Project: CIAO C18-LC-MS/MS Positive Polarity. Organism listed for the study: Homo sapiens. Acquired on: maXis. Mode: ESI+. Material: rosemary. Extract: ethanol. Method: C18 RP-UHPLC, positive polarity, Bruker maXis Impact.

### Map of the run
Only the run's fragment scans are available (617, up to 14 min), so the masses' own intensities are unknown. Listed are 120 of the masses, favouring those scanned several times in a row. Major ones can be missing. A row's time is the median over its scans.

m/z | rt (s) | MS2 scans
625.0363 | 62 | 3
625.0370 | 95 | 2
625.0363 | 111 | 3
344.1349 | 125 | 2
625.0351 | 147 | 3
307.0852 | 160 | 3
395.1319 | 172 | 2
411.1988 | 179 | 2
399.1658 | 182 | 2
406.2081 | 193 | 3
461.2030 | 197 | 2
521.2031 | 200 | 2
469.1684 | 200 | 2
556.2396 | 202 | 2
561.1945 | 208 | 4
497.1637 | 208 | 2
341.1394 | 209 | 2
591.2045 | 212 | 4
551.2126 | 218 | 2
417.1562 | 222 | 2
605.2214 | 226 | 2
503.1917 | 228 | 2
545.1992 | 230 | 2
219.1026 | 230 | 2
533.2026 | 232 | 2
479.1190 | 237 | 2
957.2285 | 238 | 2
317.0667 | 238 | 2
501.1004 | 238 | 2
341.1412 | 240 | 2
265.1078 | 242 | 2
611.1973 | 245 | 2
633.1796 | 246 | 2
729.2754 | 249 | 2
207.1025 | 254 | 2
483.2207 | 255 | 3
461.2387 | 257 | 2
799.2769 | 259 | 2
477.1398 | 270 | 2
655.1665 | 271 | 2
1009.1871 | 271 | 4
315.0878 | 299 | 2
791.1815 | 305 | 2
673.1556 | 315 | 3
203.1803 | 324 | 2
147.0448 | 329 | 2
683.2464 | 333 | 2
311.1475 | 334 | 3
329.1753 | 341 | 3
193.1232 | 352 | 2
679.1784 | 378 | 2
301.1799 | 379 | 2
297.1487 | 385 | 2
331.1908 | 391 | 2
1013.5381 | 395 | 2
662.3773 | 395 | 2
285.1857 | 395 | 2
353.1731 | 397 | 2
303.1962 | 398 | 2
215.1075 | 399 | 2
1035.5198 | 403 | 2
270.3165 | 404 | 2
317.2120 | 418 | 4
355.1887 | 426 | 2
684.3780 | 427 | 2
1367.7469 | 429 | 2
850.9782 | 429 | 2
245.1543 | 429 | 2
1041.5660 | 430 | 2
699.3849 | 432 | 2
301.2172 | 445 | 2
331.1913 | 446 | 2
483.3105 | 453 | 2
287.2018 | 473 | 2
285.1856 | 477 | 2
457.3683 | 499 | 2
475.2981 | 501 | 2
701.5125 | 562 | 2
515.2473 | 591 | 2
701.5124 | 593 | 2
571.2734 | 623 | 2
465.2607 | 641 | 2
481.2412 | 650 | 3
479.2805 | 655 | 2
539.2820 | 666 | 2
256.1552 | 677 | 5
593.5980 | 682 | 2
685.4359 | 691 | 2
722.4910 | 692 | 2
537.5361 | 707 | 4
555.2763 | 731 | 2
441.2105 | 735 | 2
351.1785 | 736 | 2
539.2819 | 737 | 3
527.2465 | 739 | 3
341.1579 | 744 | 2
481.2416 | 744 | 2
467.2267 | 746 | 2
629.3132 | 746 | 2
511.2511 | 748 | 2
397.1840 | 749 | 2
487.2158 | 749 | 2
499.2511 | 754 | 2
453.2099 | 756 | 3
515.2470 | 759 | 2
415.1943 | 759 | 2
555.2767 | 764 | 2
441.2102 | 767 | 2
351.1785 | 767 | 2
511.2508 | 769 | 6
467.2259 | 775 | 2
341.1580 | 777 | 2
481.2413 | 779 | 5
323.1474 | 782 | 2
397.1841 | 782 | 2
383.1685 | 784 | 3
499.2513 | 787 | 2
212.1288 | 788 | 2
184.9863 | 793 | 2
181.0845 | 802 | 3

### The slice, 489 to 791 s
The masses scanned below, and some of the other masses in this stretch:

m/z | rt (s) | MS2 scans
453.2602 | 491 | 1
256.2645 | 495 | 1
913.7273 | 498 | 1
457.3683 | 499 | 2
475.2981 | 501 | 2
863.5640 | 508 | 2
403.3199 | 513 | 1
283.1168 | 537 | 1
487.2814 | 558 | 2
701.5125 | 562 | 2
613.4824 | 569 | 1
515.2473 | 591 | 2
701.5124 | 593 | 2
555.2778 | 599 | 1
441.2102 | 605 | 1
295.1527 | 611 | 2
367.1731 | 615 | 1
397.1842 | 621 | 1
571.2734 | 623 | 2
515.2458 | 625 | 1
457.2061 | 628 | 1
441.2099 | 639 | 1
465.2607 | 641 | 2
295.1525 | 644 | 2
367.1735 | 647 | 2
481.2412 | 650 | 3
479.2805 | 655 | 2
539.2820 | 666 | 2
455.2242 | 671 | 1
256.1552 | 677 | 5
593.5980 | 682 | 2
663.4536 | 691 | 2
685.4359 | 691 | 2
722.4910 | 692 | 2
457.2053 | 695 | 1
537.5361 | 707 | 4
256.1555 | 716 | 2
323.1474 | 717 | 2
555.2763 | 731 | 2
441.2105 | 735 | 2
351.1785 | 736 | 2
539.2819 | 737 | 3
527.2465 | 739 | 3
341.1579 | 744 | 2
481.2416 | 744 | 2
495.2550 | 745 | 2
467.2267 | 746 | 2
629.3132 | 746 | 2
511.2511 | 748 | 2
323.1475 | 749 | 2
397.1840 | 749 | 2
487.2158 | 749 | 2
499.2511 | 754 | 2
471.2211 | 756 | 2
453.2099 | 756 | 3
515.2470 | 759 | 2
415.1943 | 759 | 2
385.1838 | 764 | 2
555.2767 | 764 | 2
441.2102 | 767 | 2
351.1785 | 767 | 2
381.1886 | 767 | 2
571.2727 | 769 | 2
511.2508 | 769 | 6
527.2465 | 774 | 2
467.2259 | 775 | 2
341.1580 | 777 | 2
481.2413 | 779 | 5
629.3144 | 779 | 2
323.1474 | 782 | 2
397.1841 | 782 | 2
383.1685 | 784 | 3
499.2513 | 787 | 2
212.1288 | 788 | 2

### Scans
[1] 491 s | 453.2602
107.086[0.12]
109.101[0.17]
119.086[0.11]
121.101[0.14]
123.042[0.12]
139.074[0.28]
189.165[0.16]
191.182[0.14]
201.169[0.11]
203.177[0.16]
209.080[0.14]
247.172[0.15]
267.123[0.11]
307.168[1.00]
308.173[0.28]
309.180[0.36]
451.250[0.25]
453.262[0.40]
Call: By mass alone: 121.101 C9H13+, 119.086 C9H11+, 109.101 C8H13+, 107.086 C8H11+. No formula scored well. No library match.

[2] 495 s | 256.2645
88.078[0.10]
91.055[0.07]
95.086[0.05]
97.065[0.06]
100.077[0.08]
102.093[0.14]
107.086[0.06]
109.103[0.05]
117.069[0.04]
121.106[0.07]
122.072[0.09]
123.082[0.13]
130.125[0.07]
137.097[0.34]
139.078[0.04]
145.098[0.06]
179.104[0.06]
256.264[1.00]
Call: Tentative composition C16H34NO+. A better scan would help confirm this.

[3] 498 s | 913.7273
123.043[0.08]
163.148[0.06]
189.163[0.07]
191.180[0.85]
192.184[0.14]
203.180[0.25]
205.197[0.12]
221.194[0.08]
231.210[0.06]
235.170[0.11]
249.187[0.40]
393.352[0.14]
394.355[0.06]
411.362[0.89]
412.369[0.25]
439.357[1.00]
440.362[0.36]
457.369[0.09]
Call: Composition C60H97O6+; not identified further.
Peak formulas, by exact mass: 163.148 C12H19+; 191.180 C14H23+; 203.180 C15H23+; 205.197 C15H25+; 235.170 C15H23O2+; 249.187 C16H25O2+; 393.352 C29H45+; 411.362 C29H47O+; 439.357 C30H47O2+; 457.369 C30H49O3+

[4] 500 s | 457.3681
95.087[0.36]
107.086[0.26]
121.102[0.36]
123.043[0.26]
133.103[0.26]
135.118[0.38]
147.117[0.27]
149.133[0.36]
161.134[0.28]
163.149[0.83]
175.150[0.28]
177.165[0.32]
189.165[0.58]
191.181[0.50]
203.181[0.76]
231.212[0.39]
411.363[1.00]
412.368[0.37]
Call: Likely formula C30H48O3 ([M+H]+, ion C30H49O3+). Class: Prenol lipids.
Peak formulas, by exact mass: 95.087 C7H11+; 107.086 C8H11+; 121.102 C9H13+; 133.103 C10H13+; 135.118 C10H15+; 147.117 C11H15+; 149.133 C11H17+; 161.134 C12H17+; 163.149 C12H19+; 175.150 C13H19+; 177.165 C13H21+; 189.165 C14H21+; 191.181 C14H23+; 203.181 C15H23+; 231.212 C17H27+; 411.363 C29H47O+ loss of CH2O2

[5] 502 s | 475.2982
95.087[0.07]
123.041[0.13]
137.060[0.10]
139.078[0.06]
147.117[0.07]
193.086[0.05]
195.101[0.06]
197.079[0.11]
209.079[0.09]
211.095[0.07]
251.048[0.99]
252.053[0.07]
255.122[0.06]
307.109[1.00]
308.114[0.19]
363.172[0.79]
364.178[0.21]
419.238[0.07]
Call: Likely formula C28H43O4P ([M+H]+, ion C28H44O4P+).
Chance of each structure for C28H43O4P [M+H]+: 0.44 bis(2,4-ditert-butylphenyl) hydrogen phosphate, CC(C)(C)c1ccc(OP(=O)(O)Oc2ccc(C(C)(C)C)cc2C(C)(C)C)c(C(C)(C)C)c1; 0.07 bis(2,6-ditert-butylphenyl) hydrogen phosphate, CC(C)(C)c1cccc(C(C)(C)C)c1OP(=O)(O)Oc1c(C(C)(C)C)cccc1C(C)(C)C; 0.04 bis(4-tert-butylphenyl) 2-ethylhexyl phosphate, CCCCC(CC)COP(=O)(Oc1ccc(C(C)(C)C)cc1)Oc1ccc(C(C)(C)C)cc1; 0.03 CC(C)(C)CC(C)(C)c1ccc(OP(=O)(O)Oc2ccc(C(C)(C)CC(C)(C)C)cc2)cc1; 0.42 something else
Peak formulas, by exact mass: 95.087 C7H11+; 147.117 C11H15+; 251.048 C12H12O4P+; 307.109 C16H20O4P+; 363.172 C20H28O4P+; 419.238 C24H36O4P+ loss of C4H8

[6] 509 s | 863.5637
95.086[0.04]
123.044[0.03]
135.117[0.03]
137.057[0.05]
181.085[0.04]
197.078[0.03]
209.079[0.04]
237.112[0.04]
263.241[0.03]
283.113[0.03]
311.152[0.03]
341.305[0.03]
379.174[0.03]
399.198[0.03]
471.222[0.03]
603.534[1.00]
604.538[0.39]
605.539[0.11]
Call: Likely formula C45H83O13P ([M+H]+, ion C45H84O13P+). Class: Glycerophospholipids.
Peak formulas, by exact mass: 95.086 C7H11+

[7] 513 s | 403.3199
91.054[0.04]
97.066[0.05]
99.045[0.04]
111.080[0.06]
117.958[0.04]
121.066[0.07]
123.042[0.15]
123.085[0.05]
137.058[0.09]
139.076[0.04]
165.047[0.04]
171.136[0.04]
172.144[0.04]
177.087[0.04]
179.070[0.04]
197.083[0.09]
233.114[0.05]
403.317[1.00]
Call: By mass alone: 99.045 C5H7O2+, 97.066 C6H9O+, 91.054 C7H7+. Possible markers: 91.054 (benzyl or tropylium). No formula scored well. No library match.

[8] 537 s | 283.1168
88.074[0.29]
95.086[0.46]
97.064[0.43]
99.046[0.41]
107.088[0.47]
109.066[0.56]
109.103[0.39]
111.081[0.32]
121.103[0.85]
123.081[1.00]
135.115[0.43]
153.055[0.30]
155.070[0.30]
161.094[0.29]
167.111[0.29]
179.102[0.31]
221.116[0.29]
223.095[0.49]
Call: [M+Na]+ of C13H16N4O2; a weak lead is Diaveridine, COc1ccc(Cc2cnc(N)nc2N)cc1OC or something close to it.
Chance of each structure for C13H16N4O2 [M+Na]+: 0.33 Diaveridine, COc1ccc(Cc2cnc(N)nc2N)cc1OC; 0.67 something else
Peak formulas, by exact mass: 95.086 C7H11+; 97.064 C6H9O+; 109.066 C7H9O+; 111.081 C7H11O+; 123.081 C8H11O+; 155.070 C6H9N3O2+•; 161.094 C9H14NaO+

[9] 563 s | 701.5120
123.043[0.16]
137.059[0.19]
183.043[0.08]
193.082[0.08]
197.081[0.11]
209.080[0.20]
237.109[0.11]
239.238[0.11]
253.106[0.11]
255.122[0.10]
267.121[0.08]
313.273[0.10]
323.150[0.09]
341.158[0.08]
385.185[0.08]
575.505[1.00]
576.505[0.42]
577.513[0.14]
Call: Likely formula C39H73O8P ([M+H]+, ion C39H74O8P+). Class: Glycerophospholipids. A better scan would help confirm this.
Chance of each structure for C39H73O8P [M+H]+: 0.27 1-palmitoyl-2-linoleoyl-glycero-3-phosphoethanol, CCCCCC=CCC=CCCCCCCCC(=O)OC(COC(=O)CCCCCCCCCCCCCCC)COP(=O)(O)OCC; 0.06 CCCCCC=CCC=CCCCCCCCC(=O)OCC(COP(=O)(O)OCC)OC(=O)CCCCCCCCCCCCCCC; 0.04 CCCCCCCC=CCCCCCCCC(=O)OCC(COP(=O)(O)OCC)OC(=O)CCCCCCCC=CCCCCCCC; 0.03 CCCCCCC=CCC=CCCCCCCCC(=O)OC(COC(=O)CCCCCCCCCCCCCC)COP(=O)(O)OCC; 0.03 CCCC=CCCCCCCCC(=O)OCC(COP(=O)(O)OCC)OC(=O)CCCCCCCCCC=CCCCCCCCCC; 0.57 something else
Peak formulas, by exact mass: 183.043 C5H12O5P+; 197.081 C10H13O4+; 239.238 C16H31O+; 575.505 C37H67O4+

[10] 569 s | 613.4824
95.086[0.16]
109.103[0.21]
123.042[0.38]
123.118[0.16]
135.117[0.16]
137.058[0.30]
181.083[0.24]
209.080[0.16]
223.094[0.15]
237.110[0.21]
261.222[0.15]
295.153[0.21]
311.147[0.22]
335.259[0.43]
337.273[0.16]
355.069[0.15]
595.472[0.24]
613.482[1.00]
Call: Tentative composition C39H65O5+.

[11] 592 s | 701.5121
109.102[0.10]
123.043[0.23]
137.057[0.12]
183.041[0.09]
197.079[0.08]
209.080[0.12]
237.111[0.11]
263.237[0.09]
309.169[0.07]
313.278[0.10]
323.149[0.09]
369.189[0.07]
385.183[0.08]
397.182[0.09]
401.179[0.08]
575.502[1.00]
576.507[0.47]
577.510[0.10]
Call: Tentative composition C39H74O8P+. This ion alone may not settle the call.

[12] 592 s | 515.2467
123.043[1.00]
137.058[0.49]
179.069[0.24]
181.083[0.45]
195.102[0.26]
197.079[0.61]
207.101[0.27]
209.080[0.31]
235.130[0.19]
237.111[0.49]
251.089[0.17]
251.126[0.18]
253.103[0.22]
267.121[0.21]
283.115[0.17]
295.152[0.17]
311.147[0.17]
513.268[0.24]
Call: Tentative composition C21H35N6O9+. The call may need more than this one scan.
Peak formulas, by exact mass: 179.069 C6H7N6O+; 195.102 C11H15O3+; 207.101 C8H11N6O+; 237.111 C9H13N6O2+

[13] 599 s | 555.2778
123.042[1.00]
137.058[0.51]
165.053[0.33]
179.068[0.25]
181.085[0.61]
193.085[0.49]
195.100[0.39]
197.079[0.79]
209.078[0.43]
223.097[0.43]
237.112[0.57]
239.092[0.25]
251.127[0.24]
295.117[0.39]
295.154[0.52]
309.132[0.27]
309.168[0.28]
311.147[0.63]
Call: No formula scored well. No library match.

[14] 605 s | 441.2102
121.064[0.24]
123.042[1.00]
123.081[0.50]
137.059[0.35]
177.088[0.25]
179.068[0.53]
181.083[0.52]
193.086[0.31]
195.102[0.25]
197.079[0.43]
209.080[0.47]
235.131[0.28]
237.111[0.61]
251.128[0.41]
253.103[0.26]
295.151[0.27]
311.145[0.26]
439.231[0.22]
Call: Likely formula C20H34O9 ([M+Na]+, ion C20H34NaO9+).
Peak formulas, by exact mass: 121.064 C6H10NaO+; 123.081 C8H11O+; 179.068 C8H12NaO3+; 181.083 C8H14NaO3+; 193.086 C11H13O3+; 195.102 C11H15O3+; 197.079 C8H14NaO4+; 209.080 C9H14NaO4+; 235.131 C12H20NaO3+; 237.111 C11H18NaO4+

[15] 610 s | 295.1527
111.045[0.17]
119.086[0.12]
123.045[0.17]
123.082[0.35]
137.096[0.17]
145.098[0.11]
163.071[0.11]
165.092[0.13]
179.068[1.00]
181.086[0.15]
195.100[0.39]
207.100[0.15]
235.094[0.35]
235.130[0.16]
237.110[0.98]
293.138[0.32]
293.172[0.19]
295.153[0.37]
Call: Tentative composition C16H23O5+. The call may need more than this one scan.

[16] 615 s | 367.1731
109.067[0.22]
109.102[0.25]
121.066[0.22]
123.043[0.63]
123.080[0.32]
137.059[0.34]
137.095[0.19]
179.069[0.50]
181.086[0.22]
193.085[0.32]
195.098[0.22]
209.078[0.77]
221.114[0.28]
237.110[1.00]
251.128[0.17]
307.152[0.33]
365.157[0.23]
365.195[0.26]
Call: Tentative composition C17H28NaO7+. The call may need more than this one scan.
Peak formulas, by exact mass: 109.102 C8H13+; 121.066 C8H9O+; 123.080 C8H11O+; 137.095 C7H14NaO+; 179.069 C8H12NaO3+; 181.086 C8H14NaO3+; 193.085 C9H14NaO3+; 209.078 C9H14NaO4+; 237.110 C11H18NaO4+; 307.152 C15H24NaO5+ loss of C2H4O2

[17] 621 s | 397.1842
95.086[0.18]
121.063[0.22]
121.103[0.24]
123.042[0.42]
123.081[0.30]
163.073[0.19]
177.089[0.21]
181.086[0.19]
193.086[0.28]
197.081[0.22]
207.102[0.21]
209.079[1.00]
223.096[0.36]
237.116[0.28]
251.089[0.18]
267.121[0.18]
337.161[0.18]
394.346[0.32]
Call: By mass alone: 121.103 C9H13+, 95.086 C7H11+. No formula scored well. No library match.

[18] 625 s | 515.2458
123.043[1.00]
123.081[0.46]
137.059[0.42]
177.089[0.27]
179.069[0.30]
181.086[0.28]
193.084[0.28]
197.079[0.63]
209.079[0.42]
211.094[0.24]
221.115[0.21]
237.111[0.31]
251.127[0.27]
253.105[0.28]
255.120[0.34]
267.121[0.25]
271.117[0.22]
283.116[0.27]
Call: Tentative composition C21H35N6O9+. The call may need more than this one scan.
Peak formulas, by exact mass: 123.081 C8H11O+; 177.089 C7H9N6+; 179.069 C6H7N6O+; 251.127 C10H15N6O2+

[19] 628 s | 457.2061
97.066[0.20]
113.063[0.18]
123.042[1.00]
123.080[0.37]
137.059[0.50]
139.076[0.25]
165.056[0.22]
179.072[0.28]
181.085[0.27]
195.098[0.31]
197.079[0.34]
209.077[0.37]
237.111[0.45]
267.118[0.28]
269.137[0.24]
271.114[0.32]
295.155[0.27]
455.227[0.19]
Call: Likely formula C20H34O10 ([M+Na]+, ion C20H34NaO10+). A better scan would help confirm this.
Peak formulas, by exact mass: 97.066 C6H9O+; 123.080 C8H11O+; 139.076 C8H11O2+; 165.056 C9H9O3+; 179.072 C10H11O3+; 181.085 C8H14NaO3+; 197.079 C8H14NaO4+; 237.111 C11H18NaO4+; 269.137 C12H22NaO5+

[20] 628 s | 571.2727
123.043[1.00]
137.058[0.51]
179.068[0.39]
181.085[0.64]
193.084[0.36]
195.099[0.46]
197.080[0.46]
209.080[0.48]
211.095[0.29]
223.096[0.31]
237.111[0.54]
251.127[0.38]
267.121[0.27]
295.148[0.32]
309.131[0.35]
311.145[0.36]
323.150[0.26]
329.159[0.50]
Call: Ranked ion formulas (unconfirmed): C26H44NaO12+ 0.13. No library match.

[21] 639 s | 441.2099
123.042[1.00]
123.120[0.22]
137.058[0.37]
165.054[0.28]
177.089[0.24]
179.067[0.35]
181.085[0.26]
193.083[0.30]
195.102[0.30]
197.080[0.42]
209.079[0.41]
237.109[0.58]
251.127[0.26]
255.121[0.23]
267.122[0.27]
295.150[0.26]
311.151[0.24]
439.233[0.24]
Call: Likely formula C20H34O9 ([M+Na]+, ion C20H34NaO9+). A better scan would help confirm this.
Peak formulas, by exact mass: 165.054 C7H10NaO3+; 177.089 C9H14NaO2+; 181.085 C8H14NaO3+; 195.102 C11H15O3+; 197.080 C8H14NaO4+; 209.079 C9H14NaO4+; 237.109 C11H18NaO4+; 251.127 C12H20NaO4+; 255.121 C11H20NaO5+; 267.122 C12H20NaO5+; 311.151 C16H23O6+

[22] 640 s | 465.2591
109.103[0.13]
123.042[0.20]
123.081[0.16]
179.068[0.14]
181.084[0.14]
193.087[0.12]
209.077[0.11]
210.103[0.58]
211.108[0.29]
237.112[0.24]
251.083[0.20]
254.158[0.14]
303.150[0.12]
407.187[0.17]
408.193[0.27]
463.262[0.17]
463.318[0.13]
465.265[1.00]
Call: No formula scored well. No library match.

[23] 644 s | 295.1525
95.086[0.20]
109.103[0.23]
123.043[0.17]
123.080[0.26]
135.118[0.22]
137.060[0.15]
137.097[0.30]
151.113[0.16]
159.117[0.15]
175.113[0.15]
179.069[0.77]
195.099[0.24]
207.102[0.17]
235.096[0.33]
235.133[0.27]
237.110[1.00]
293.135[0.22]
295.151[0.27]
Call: Tentative composition C16H23O5+. The call may need more than this one scan.

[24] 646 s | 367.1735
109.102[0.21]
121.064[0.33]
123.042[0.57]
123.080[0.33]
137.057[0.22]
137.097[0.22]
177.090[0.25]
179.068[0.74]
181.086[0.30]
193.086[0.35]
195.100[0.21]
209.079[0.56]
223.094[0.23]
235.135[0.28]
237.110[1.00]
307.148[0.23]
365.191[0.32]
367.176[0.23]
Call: Tentative composition C17H28NaO7+. A better scan would help confirm this.
Peak formulas, by exact mass: 109.102 C8H13+; 123.080 C6H12NaO+; 137.097 C9H13O+; 177.090 C9H14NaO2+; 179.068 C8H12NaO3+; 181.086 C8H14NaO3+; 195.100 C9H16NaO3+; 209.079 C9H14NaO4+; 235.135 C14H19O3+; 237.110 C11H18NaO4+; 367.176 precursor

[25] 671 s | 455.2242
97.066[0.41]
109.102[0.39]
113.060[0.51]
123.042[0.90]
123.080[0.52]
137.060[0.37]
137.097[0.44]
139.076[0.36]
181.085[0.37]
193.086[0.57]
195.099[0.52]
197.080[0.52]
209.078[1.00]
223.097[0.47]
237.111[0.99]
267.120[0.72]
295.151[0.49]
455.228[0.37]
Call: By mass alone: 137.097 C9H13O+, 109.102 C8H13+, 97.066 C6H9O+. No formula scored well. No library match.

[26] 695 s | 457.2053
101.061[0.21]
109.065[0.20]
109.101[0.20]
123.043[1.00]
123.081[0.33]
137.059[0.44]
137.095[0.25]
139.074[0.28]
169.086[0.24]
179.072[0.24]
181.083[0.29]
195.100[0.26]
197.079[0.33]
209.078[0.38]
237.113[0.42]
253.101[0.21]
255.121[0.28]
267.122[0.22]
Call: By mass alone: 101.061 C5H9O2+. No formula scored well. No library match.

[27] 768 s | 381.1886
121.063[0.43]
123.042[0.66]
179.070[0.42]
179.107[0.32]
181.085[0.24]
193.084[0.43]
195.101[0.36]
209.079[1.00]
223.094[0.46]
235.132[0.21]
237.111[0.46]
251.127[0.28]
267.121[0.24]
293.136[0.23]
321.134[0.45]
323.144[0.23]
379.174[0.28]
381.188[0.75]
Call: Likely formula C18H30O7 ([M+Na]+, ion C18H30NaO7+).
Peak formulas, by exact mass: 121.063 C6H10NaO+; 179.070 C10H11O3+; 179.107 C11H15O2+; 181.085 C8H14NaO3+; 193.084 C9H14NaO3+; 195.101 C9H16NaO3+; 209.079 C9H14NaO4+; 223.094 C10H16NaO4+; 235.132 C12H20NaO3+; 237.111 C11H18NaO4+; 251.127 C12H20NaO4+; 267.121 C12H20NaO5+; 293.136 C14H22NaO5+ loss of C4H8O2; 321.134 C15H22NaO6+ loss of C3H8O; 381.188 precursor

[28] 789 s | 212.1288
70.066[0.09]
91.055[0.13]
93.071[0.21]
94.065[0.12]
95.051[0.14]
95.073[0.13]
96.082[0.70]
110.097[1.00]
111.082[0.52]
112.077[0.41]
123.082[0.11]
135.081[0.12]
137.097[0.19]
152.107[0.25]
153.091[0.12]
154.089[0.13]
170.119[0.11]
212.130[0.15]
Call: Composition C11H18NO3+; not identified further.
Peak formulas, by exact mass: 70.066 C4H8N+; 91.055 C7H7+; 93.071 C7H9+; 94.065 C6H8N+; 95.051 C6H7O+; 96.082 C6H10N+; 110.097 C7H12N+; 111.082 C7H11O+; 112.077 C6H10NO+; 123.082 C8H11O+ loss of C3H7NO2; 135.081 C9H11O+ loss of C2H7NO2; 137.097 C9H13O+ loss of C2H5NO2; 152.107 C9H14NO+ loss of C2H4O2; 153.091 C9H13O2+ loss of C2H5NO; 170.119 C9H16NO2+ loss of C2H2O; 212.130 precursor

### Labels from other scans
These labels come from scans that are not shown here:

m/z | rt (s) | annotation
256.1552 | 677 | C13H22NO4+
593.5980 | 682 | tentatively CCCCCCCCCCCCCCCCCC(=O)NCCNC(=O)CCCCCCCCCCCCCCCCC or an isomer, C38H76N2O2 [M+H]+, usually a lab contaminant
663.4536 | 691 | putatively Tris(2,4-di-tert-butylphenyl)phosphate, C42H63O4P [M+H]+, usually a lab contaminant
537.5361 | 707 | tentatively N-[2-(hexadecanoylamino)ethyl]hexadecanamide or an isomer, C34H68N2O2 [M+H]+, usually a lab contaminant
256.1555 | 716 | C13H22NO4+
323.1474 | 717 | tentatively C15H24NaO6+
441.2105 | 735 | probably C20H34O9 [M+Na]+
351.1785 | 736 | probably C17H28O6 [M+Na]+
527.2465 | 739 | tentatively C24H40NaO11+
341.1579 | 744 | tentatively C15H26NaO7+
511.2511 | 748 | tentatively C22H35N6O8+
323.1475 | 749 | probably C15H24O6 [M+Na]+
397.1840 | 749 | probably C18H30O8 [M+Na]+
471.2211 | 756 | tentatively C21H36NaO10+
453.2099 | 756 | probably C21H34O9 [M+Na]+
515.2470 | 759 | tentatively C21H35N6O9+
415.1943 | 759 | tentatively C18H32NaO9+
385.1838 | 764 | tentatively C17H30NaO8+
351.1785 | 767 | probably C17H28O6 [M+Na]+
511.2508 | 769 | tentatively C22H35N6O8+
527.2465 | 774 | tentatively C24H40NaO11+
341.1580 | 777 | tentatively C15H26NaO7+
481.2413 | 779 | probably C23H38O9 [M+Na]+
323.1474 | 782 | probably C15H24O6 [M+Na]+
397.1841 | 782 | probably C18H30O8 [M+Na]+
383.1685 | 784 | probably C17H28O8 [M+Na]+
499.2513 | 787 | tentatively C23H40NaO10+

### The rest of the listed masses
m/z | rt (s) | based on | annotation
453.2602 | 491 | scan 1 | unlabelled
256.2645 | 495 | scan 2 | tentatively C16H34NO+
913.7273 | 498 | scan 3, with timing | probably [2M+H]+ of the molecule that gives 457.3683 (C30H48O3)
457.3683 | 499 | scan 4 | probably C30H48O3 [M+H]+
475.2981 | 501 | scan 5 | probably C28H43O4P [M+H]+
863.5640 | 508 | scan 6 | probably C45H83O13P [M+H]+
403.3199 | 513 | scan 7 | unlabelled
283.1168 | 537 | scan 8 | tentatively Diaveridine or an isomer, C13H16N4O2 [M+Na]+
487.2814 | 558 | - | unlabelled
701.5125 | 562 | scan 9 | probably C39H73O8P [M+H]+
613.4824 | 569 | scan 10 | tentatively C39H65O5+
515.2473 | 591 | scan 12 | tentatively C21H35N6O9+
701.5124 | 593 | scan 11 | tentatively C39H74O8P+
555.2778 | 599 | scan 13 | unlabelled
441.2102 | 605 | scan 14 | probably C20H34O9 [M+Na]+
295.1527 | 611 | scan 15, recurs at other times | tentatively C16H23O5+ (perhaps background, or a peak's tail)
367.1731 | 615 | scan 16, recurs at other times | tentatively C17H28NaO7+ (perhaps background, or a peak's tail)
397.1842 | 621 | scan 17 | unlabelled
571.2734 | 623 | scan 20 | unlabelled
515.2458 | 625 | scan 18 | tentatively C21H35N6O9+
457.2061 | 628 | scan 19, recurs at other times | probably C20H34O10 [M+Na]+ (perhaps background, or a peak's tail)
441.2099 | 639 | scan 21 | probably C20H34O9 [M+Na]+
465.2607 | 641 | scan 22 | unlabelled
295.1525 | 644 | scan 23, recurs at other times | tentatively C16H23O5+ (perhaps background, or a peak's tail)
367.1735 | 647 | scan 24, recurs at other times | tentatively C17H28NaO7+ (perhaps background, or a peak's tail)
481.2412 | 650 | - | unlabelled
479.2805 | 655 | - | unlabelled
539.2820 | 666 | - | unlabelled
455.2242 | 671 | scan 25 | unlabelled
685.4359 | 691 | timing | probably [M+Na]+ of the molecule that gives 663.4536 (putatively Tris(2,4-di-tert-butylphenyl)phosphate), usually a lab contaminant
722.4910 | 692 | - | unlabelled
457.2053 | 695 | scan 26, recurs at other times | unlabelled (perhaps background, or a peak's tail)
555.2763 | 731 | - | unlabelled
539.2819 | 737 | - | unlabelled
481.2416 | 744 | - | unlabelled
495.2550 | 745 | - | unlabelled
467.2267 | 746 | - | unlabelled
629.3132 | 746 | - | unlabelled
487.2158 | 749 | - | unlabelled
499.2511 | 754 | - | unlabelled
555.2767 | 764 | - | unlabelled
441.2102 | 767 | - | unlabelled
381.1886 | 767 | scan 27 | probably C18H30O7 [M+Na]+
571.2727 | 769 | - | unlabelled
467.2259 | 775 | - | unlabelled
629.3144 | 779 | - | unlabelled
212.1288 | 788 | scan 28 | C11H18NO3+

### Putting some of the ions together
- At 499 s, 2 masses probably come from one molecule, C30H48O3: 457.3683 [M+H]+ and 913.7273 [2M+H]+.
- At 691 s, 2 masses probably come from one molecule, putatively Tris(2,4-di-tert-butylphenyl)phosphate (C42H63O4P), usually a lab contaminant: 663.4536 [M+H]+ and 685.4359 [M+Na]+.